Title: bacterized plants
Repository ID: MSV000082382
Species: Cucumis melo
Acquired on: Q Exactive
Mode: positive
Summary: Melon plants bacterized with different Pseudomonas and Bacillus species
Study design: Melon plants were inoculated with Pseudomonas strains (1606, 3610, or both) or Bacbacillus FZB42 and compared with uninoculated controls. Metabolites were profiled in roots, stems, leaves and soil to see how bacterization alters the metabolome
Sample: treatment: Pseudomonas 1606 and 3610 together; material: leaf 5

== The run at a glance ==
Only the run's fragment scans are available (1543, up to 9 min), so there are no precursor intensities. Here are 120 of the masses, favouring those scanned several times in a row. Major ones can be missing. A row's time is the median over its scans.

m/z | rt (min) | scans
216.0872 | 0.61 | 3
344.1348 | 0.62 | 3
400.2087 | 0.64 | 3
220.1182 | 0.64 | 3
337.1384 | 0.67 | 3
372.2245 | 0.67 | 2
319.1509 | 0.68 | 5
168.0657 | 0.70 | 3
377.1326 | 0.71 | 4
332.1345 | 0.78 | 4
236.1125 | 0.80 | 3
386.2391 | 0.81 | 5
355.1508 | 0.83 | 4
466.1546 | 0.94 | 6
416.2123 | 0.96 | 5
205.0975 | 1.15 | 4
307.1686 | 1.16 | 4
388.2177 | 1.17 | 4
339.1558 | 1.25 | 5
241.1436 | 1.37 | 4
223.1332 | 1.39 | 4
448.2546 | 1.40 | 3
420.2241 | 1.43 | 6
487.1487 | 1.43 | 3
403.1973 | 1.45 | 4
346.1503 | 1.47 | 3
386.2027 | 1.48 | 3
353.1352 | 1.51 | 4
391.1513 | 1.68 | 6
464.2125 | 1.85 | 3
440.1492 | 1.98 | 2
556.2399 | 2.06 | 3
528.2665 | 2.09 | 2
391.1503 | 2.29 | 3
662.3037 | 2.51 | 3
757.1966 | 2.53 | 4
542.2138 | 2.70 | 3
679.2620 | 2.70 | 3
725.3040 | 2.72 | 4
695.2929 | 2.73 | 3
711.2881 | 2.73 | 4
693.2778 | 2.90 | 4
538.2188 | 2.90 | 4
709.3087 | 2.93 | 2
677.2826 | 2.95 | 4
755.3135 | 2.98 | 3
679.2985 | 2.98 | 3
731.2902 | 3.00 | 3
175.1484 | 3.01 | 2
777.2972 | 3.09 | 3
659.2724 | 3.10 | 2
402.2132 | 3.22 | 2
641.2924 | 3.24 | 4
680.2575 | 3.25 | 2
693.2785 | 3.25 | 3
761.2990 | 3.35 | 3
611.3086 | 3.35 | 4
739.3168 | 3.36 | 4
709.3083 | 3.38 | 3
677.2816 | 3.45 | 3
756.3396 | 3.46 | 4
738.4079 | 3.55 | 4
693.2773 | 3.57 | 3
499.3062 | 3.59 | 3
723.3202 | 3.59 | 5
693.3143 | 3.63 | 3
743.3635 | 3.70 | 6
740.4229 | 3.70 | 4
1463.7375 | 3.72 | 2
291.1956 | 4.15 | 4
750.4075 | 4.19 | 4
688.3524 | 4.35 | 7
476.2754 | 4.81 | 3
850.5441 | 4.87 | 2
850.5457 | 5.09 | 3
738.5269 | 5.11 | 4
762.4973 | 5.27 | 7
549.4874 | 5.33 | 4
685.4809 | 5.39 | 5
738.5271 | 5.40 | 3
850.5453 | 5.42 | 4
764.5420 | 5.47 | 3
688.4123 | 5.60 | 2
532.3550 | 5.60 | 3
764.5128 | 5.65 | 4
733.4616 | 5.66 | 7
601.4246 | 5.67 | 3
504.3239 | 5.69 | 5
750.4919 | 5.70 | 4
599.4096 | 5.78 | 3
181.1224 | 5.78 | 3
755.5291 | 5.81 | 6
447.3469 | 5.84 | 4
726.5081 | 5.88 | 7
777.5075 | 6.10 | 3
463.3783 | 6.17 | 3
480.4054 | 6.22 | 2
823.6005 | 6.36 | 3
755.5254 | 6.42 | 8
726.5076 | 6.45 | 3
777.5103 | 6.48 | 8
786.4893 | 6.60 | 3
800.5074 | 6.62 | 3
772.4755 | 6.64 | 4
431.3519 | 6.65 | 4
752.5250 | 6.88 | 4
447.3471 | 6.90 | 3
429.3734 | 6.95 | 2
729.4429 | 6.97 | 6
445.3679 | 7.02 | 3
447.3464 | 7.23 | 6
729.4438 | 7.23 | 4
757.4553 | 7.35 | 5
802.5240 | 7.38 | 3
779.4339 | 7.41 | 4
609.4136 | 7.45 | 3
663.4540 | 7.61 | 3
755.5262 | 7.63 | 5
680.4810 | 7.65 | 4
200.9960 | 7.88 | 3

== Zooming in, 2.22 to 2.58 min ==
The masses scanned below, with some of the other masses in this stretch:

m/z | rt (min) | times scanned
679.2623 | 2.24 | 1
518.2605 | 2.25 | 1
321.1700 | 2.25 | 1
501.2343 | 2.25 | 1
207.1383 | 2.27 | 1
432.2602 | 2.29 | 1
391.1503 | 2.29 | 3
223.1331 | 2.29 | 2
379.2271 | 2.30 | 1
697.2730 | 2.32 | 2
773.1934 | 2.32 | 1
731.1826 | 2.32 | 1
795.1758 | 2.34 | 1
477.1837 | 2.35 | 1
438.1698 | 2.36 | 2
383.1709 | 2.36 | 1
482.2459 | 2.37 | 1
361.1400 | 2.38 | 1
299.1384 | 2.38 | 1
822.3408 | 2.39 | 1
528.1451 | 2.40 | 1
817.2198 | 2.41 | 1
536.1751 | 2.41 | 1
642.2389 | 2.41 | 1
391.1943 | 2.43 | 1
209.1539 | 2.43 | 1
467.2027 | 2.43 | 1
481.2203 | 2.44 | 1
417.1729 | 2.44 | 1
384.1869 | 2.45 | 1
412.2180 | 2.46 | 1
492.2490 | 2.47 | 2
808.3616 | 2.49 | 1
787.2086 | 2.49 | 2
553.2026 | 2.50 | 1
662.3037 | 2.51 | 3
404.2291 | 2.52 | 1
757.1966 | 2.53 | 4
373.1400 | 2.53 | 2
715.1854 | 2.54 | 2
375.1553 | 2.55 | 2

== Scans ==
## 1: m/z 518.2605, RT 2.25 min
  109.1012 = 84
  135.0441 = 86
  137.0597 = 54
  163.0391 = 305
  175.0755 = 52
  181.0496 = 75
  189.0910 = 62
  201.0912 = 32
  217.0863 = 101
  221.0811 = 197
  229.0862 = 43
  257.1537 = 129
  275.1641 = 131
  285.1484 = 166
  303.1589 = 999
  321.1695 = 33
Likely formula C24H36O11 ([M+NH4]+, ion C24H40NO11+). Much of the strong signal is not assigned to this ion.

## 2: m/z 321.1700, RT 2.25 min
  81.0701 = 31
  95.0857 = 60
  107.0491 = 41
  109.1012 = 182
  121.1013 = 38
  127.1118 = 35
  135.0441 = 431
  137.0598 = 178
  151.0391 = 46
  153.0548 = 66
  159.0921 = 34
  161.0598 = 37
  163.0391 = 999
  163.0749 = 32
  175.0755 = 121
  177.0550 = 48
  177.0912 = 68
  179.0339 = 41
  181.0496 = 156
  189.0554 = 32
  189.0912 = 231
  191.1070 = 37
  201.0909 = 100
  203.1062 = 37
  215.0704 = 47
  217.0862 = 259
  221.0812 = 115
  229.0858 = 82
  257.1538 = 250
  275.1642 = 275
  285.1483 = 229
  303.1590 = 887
Likely formula C18H24O5 ([M+H]+, ion C18H25O5+).
Assigned peaks: 95.0857 = C7H11+; 107.0491 = C7H7O+; 109.1012 = C8H13+; 135.0441 = C8H7O2+; 137.0598 = C8H9O2+; 151.0391 = C8H7O3+; 153.0548 = C8H9O3+; 163.0391 = C9H7O3+; 175.0755 = C11H11O2+; 177.0550 = C10H9O3+; 177.0912 = C11H13O2+; 179.0339 = C9H7O4+; 181.0496 = C9H9O4+; 189.0912 = C12H13O2+; 201.0909 = C13H13O2+; 217.0862 = C13H13O3+; 221.0812 = C12H13O4+; 257.1538 = C17H21O2+; 275.1642 = C17H23O3+; 285.1483 = C18H21O3+; 303.1590 = C18H23O4+

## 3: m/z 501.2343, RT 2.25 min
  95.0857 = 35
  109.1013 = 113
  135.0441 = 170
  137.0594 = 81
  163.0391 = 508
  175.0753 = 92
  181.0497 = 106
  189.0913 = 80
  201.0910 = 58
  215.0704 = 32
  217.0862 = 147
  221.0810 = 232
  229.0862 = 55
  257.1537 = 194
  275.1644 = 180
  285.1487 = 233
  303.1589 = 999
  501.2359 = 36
Comes out with scan 1, and together they fit one molecule, C24H36O11, as [M+NH4]+ there and [M+H]+ here. So this ion is probably C24H37O11+.
Assigned peaks: 109.1013 = C8H13+; 135.0441 = C8H7O2+; 137.0594 = C8H9O2+; 163.0391 = C9H7O3+; 175.0753 = C11H11O2+; 181.0497 = C9H9O4+; 189.0913 = C12H13O2+; 201.0910 = C13H13O2+; 217.0862 = C13H13O3+; 221.0810 = C12H13O4+; 229.0862 = C14H13O3+; 257.1537 = C17H21O2+; 275.1644 = C17H23O3+; 303.1589 = C18H23O4+; 501.2359 = precursor

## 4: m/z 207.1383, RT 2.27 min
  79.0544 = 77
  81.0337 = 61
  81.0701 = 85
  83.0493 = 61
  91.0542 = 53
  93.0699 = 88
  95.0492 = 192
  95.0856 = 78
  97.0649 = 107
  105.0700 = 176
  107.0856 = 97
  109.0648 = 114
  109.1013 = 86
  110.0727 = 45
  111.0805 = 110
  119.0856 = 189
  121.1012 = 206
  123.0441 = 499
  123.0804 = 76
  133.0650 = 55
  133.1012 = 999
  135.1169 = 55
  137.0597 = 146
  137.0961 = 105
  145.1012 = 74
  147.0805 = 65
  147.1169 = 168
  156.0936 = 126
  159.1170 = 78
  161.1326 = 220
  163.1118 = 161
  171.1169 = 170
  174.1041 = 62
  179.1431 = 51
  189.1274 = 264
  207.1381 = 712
Composition C13H19O2+; not identified further.
Assigned peaks: 79.0544 = C6H7+; 81.0337 = C5H5O+; 81.0701 = C6H9+; 83.0493 = C5H7O+; 91.0542 = C7H7+; 93.0699 = C7H9+; 95.0492 = C6H7O+; 95.0856 = C7H11+; 97.0649 = C6H9O+; 105.0700 = C8H9+; 107.0856 = C8H11+; 109.0648 = C7H9O+; 109.1013 = C8H13+; 111.0805 = C7H11O+; 119.0856 = C9H11+; 121.1012 = C9H13+; 123.0441 = C7H7O2+; 123.0804 = C8H11O+; 133.0650 = C9H9O+; 133.1012 = C10H13+; 135.1169 = C10H15+; 137.0597 = C8H9O2+; 137.0961 = C9H13O+; 145.1012 = C11H13+; 147.0805 = C10H11O+; 147.1169 = C11H15+; 156.0936 = C12H12+•; 159.1170 = C12H15+; 161.1326 = C12H17+; 163.1118 = C11H15O+; 171.1169 = C13H15+; 179.1431 = C12H19O+; 189.1274 = C13H17O+; 207.1381 = precursor

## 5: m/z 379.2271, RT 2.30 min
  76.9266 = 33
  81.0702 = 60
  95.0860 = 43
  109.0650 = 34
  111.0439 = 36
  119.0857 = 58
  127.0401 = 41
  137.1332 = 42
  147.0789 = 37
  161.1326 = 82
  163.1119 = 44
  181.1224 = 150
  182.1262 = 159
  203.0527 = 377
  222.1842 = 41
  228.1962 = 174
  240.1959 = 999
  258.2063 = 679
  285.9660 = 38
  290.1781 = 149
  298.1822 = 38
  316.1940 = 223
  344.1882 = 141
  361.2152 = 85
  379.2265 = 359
Tentative composition C17H35N2O5S+.
Assigned peaks: 81.0702 = C6H9+; 95.0860 = C7H11+; 119.0857 = C9H11+; 137.1332 = C10H17+; 161.1326 = C12H17+; 163.1119 = C11H15O+; 181.1224 = C11H17O2+; 203.0527 = C12H11OS+; 228.1962 = C13H26NO2+; 240.1959 = C14H26NO2+; 258.2063 = C14H28NO3+; 290.1781 = C14H28NO3S+; 316.1940 = C16H30NO3S+; 344.1882 = C17H30NO4S+; 361.2152 = C17H33N2O4S+; 379.2265 = precursor

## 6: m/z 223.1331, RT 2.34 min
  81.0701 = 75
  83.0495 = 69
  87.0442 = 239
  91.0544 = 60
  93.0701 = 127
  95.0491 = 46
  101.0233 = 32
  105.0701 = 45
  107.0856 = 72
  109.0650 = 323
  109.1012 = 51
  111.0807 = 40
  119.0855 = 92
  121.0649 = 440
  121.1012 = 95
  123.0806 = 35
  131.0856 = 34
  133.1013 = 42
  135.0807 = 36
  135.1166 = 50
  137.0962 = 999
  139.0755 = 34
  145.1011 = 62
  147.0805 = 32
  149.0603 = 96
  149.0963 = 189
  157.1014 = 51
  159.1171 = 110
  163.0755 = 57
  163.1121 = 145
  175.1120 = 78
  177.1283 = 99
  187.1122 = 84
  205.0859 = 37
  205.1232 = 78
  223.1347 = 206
Composition C13H19O3+; not identified further.
Assigned peaks: 81.0701 = C6H9+; 83.0495 = C5H7O+; 87.0442 = C4H7O2+; 91.0544 = C7H7+; 93.0701 = C7H9+; 95.0491 = C6H7O+; 105.0701 = C8H9+; 107.0856 = C8H11+; 109.0650 = C7H9O+; 109.1012 = C8H13+; 119.0855 = C9H11+; 121.0649 = C8H9O+; 121.1012 = C9H13+; 133.1013 = C10H13+; 135.1166 = C10H15+; 137.0962 = C9H13O+; 145.1011 = C11H13+; 149.0603 = C9H9O2+; 149.0963 = C10H13O+; 157.1014 = C12H13+; 159.1171 = C12H15+; 163.0755 = C10H11O2+; 163.1121 = C11H15O+; 175.1120 = C12H15O+; 177.1283 = C12H17O+; 187.1122 = C13H15O+; 205.1232 = C13H17O2+; 223.1347 = precursor

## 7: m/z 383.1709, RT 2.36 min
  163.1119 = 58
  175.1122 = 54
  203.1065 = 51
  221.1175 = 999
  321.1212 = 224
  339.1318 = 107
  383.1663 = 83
Likely formula C19H26O8 ([M+H]+, ion C19H27O8+).
Assigned peaks: 163.1119 = C11H15O+; 175.1122 = C12H15O+; 203.1065 = C13H15O2+; 221.1175 = C13H17O3+; 383.1663 = precursor

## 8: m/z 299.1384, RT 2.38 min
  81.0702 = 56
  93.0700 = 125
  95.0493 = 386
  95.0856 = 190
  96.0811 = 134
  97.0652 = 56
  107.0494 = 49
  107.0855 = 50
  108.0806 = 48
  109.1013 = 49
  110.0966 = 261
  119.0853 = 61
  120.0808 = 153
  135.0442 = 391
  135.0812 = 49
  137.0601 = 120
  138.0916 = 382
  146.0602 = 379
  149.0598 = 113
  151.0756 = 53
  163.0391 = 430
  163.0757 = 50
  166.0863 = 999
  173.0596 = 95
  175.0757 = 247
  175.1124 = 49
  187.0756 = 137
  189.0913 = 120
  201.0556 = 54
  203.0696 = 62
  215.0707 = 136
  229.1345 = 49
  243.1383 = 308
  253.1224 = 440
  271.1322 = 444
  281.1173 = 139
Likely formula C17H18N2O3 ([M+H]+, ion C17H19N2O3+). This scan alone may not settle the call.
Assigned peaks: 81.0702 = C6H9+; 93.0700 = C7H9+; 95.0493 = C6H7O+; 95.0856 = C7H11+; 96.0811 = C6H10N+; 97.0652 = C6H9O+; 107.0494 = C7H7O+; 107.0855 = C8H11+; 108.0806 = C7H10N+; 109.1013 = C8H13+; 110.0966 = C7H12N+; 119.0853 = C9H11+; 120.0808 = C8H10N+; 135.0442 = C8H7O2+; 135.0812 = C9H11O+; 137.0601 = C8H9O2+; 138.0916 = C8H12NO+; 146.0602 = C9H8NO+; 149.0598 = C9H9O2+; 151.0756 = C9H11O2+; 163.0391 = C9H7O3+; 163.0757 = C10H11O2+; 166.0863 = C9H12NO2+; 173.0596 = C11H9O2+; 175.0757 = C11H11O2+; 175.1124 = C12H15O+; 187.0756 = C12H11O2+; 189.0913 = C12H13O2+; 201.0556 = C12H9O3+; 203.0696 = C12H11O3+; 215.0707 = C13H11O3+; 229.1345 = C14H17N2O+; 243.1383 = C16H19O2+

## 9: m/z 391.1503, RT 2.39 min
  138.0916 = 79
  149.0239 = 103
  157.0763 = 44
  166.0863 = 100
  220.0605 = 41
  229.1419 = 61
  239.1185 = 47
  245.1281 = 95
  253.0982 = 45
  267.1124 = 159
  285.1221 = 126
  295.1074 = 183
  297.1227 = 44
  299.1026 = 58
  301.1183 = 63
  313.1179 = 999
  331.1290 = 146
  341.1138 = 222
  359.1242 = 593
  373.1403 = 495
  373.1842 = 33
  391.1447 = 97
Likely formula C19H22N2O7 ([M+H]+, ion C19H23N2O7+).
Possible structures for C19H22N2O7 [M+H]+ (probability): Cc1c(C=O)[nH]c(Cc2[nH]c(C(=O)O)c(C)c2CCC(=O)O)c1CCC(=O)O, p=16%; something else, p=84%
Assigned peaks: 138.0916 = C8H12NO+; 149.0239 = C8H5O3+; 157.0763 = C10H9N2+; 166.0863 = C9H12NO2+; 220.0605 = C11H10NO4+; 239.1185 = C15H15N2O+; 245.1281 = C14H17N2O2+; 253.0982 = C15H13N2O2+; 267.1124 = C16H15N2O2+; 295.1074 = C17H15N2O3+; 297.1227 = C17H17N2O3+; 299.1026 = C16H15N2O4+; 301.1183 = C16H17N2O4+; 313.1179 = C17H17N2O4+; 331.1290 = C17H19N2O5+; 341.1138 = C18H17N2O5+; 359.1242 = C18H19N2O6+; 373.1403 = C19H21N2O6+

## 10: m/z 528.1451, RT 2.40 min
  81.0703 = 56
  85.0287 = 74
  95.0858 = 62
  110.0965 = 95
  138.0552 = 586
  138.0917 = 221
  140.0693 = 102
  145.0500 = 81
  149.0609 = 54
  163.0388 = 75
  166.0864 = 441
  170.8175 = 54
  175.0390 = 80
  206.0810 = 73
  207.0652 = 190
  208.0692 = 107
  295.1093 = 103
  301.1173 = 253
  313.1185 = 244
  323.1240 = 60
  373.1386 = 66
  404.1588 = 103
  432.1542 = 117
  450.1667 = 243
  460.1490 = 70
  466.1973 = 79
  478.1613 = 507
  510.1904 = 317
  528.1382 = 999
By mass alone: 145.0500 C6H9O4+, 138.0917 C8H12NO+, 138.0552 C7H8NO2+, 110.0965 C7H12N+, 95.0858 C7H11+, 85.0287 C4H5O2+, 81.0703 C6H9+.

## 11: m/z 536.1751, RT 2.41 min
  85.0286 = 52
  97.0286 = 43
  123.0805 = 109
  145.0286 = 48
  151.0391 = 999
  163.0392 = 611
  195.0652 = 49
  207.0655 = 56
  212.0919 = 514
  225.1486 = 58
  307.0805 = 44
Likely formula C25H29NO12 ([M+H]+, ion C25H30NO12+).
Possible structures for C25H29NO12 [M+H]+ (probability): COc1cc(C(=O)NCCO)ccc1OC1OC(COC(=O)C=Cc2ccc(O)c(O)c2)C(O)C(O)C1O (in silico), p=21%; something else, p=79%
Assigned peaks: 85.0286 = C4H5O2+; 97.0286 = C5H5O2+; 123.0805 = C8H11O+; 145.0286 = C9H5O2+; 151.0391 = C8H7O3+; 163.0392 = C9H7O3+; 195.0652 = C10H11O4+; 207.0655 = C11H11O4+; 212.0919 = C10H14NO4+; 225.1486 = C13H21O3+; 307.0805 = C15H15O7+

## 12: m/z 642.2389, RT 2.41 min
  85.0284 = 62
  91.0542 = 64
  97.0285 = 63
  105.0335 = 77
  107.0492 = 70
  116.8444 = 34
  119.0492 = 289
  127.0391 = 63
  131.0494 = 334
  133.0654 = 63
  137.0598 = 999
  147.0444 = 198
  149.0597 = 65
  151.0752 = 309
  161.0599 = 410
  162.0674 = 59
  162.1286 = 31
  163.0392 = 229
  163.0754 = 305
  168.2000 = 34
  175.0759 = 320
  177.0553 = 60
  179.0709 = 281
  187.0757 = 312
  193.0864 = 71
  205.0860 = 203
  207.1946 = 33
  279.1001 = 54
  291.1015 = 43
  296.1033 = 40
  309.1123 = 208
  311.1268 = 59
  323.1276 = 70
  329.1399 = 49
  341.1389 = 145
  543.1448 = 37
Likely formula C29H36O15 ([M+NH4]+, ion C29H40NO15+).
Possible structures for C29H36O15 [M+NH4]+ (probability): COc1cc(C(OC2OC(COC(=O)CC(=O)O)C(O)C(O)C2O)C(CO)Oc2ccc(C=CCO)cc2OC)ccc1O (in silico), p=11%; something else, p=89%
Assigned peaks: 85.0284 = C4H5O2+; 91.0542 = C7H7+; 97.0285 = C5H5O2+; 105.0335 = C7H5O+; 107.0492 = C7H7O+; 119.0492 = C8H7O+; 127.0391 = C6H7O3+; 131.0494 = C9H7O+; 133.0654 = C9H9O+; 137.0598 = C8H9O2+; 147.0444 = C9H7O2+; 149.0597 = C9H9O2+; 151.0752 = C9H11O2+; 161.0599 = C10H9O2+; 163.0392 = C9H7O3+; 163.0754 = C10H11O2+; 175.0759 = C11H11O2+; 177.0553 = C10H9O3+; 179.0709 = C10H11O3+; 187.0757 = C12H11O2+; 193.0864 = C11H13O3+; 205.0860 = C12H13O3+; 291.1015 = C19H15O3+; 309.1123 = C19H17O4+; 323.1276 = C20H19O4+; 341.1389 = C20H21O5+

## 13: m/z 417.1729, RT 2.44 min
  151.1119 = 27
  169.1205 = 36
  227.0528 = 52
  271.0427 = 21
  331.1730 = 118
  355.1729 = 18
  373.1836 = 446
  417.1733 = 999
Likely formula C17H30O10 ([M+Na]+, ion C17H30NaO10+).
Assigned peaks: 151.1119 = C10H15O+; 169.1205 = C8H18NaO2+; 227.0528 = C8H12NaO6+; 271.0427 = C9H12NaO8+; 331.1730 = C14H28NaO7+; 355.1729 = C16H28NaO7+; 373.1836 = C16H30NaO8+; 417.1733 = precursor

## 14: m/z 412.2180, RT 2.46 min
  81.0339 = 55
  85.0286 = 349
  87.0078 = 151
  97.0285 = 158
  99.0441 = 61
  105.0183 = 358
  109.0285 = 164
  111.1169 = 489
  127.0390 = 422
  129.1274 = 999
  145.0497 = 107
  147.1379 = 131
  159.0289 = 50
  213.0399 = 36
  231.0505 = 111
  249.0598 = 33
Comes out with scan 13, and the two masses fit one molecule, C17H30O10, as [M+Na]+ there and [M+NH4]+ here. The ion is then C17H34NO10+.
Assigned peaks: 81.0339 = C5H5O+; 85.0286 = C4H5O2+; 87.0078 = C3H3O3+; 97.0285 = C5H5O2+; 99.0441 = C5H7O2+; 105.0183 = C3H5O4+; 109.0285 = C6H5O2+; 111.1169 = C8H15+; 127.0390 = C6H7O3+; 129.1274 = C8H17O+; 145.0497 = C6H9O4+; 147.1379 = C8H19O2+; 159.0289 = C6H7O5+

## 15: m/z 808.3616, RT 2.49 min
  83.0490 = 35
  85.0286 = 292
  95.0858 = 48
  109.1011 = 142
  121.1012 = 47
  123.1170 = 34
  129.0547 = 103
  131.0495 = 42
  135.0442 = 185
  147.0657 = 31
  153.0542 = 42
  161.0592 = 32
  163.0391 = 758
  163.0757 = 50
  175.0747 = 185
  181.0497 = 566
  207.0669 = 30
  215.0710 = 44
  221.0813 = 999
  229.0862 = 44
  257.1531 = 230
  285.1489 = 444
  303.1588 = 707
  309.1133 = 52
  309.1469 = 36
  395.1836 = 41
By mass alone: 129.0547 C6H9O3+, 109.1011 C8H13+, 85.0286 C4H5O2+.

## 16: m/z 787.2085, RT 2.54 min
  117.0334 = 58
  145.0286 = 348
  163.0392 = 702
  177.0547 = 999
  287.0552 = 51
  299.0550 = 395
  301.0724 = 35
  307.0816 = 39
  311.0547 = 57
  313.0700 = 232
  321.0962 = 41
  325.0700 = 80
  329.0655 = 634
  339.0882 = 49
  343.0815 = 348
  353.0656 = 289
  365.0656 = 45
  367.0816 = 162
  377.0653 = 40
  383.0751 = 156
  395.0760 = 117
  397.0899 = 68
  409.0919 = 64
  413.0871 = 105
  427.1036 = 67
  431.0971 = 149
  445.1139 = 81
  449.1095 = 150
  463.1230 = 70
Likely formula C37H38O19 ([M+H]+, ion C37H39O19+).
Possible structures for C37H38O19 [M+H]+ (probability): COc1cc(C=CC(=O)OCC2OC(OC3C(c4c(O)cc5oc(-c6ccc(O)c(O)c6)cc(=O)c5c4O)OC(CO)C(O)C3O)C(O)C(O)C2O)ccc1O, p=16%; 7-O-(6-feruoylglucosyl)isoorientin, COc1cc(C=CC(=O)OCC2OC(Oc3cc4oc(-c5ccc(O)c(O)c5)cc(=O)c4c(O)c3C3OC(CO)C(O)C(O)C3O)C(O)C(O)C2O)ccc1O, p=8%; something else, p=76%
Assigned peaks: 117.0334 = C8H5O+; 145.0286 = C9H5O2+; 163.0392 = C9H7O3+; 177.0547 = C10H9O3+; 287.0552 = C15H11O6+; 299.0550 = C16H11O6+; 311.0547 = C17H11O6+; 313.0700 = C17H13O6+; 321.0962 = C16H17O7+; 325.0700 = C18H13O6+; 329.0655 = C17H13O7+; 343.0815 = C18H15O7+; 353.0656 = C19H13O7+; 365.0656 = C20H13O7+; 367.0816 = C20H15O7+; 383.0751 = C20H15O8+; 395.0760 = C21H15O8+; 409.0919 = C22H17O8+; 413.0871 = C21H17O9+; 427.1036 = C22H19O9+; 431.0971 = C21H19O10+; 445.1139 = C22H21O10+; 449.1095 = C21H21O11+; 463.1230 = C22H23O11+

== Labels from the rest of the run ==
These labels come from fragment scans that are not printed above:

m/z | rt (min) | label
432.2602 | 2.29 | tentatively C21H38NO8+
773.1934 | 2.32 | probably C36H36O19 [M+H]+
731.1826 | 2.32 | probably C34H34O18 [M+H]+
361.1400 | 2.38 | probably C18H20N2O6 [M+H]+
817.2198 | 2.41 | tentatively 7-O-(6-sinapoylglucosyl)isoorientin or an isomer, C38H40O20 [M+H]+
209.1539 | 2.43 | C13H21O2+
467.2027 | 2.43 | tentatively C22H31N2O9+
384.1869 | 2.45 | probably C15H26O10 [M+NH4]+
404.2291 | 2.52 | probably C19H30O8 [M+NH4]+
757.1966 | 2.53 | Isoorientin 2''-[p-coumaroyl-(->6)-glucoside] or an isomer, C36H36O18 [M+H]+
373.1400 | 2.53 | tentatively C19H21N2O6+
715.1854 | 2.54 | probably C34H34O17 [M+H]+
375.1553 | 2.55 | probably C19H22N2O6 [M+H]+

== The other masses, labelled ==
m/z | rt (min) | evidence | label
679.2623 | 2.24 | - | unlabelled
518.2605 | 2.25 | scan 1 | probably C24H36O11 [M+NH4]+ (the spectrum may be mixed)
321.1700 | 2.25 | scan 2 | probably C18H24O5 [M+H]+
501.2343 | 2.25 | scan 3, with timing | probably [M+H]+ of the molecule that gives 518.2605 (C24H36O11)
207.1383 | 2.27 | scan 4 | C13H19O2+
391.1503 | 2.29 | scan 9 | probably C19H22N2O7 [M+H]+
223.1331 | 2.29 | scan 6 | C13H19O3+
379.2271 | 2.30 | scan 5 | tentatively C17H35N2O5S+
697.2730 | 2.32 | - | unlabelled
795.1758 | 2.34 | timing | probably [M+Na]+ of the molecule that gives 773.1934 (C36H36O19)
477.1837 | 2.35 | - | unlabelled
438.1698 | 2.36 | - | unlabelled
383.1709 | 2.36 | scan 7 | probably C19H26O8 [M+H]+
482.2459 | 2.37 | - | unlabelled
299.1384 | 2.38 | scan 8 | probably C17H18N2O3 [M+H]+
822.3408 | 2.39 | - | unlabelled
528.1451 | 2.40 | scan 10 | unlabelled
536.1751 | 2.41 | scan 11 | probably C25H29NO12 [M+H]+
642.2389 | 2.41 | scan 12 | probably C29H36O15 [M+NH4]+
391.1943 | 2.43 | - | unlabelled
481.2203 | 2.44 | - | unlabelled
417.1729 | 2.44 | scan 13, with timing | probably [M+Na]+ of the molecule that gives 412.2180 (C17H30O10)
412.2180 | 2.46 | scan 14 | probably C17H30O10 [M+NH4]+
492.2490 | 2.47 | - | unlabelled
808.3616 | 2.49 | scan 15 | unlabelled
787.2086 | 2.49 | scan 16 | probably C37H38O19 [M+H]+
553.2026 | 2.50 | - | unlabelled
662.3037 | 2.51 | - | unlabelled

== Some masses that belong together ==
- At 2.25 min, 2 masses probably come from one molecule, C24H36O11: 518.2605 [M+NH4]+ and 501.2343 [M+H]+.
- At 2.32 min, 2 masses probably come from one molecule, C36H36O19: 773.1934 [M+H]+ and 795.1758 [M+Na]+.
- At 2.46 min, 2 masses probably come from one molecule, C17H30O10: 412.2180 [M+NH4]+ and 417.1729 [M+Na]+.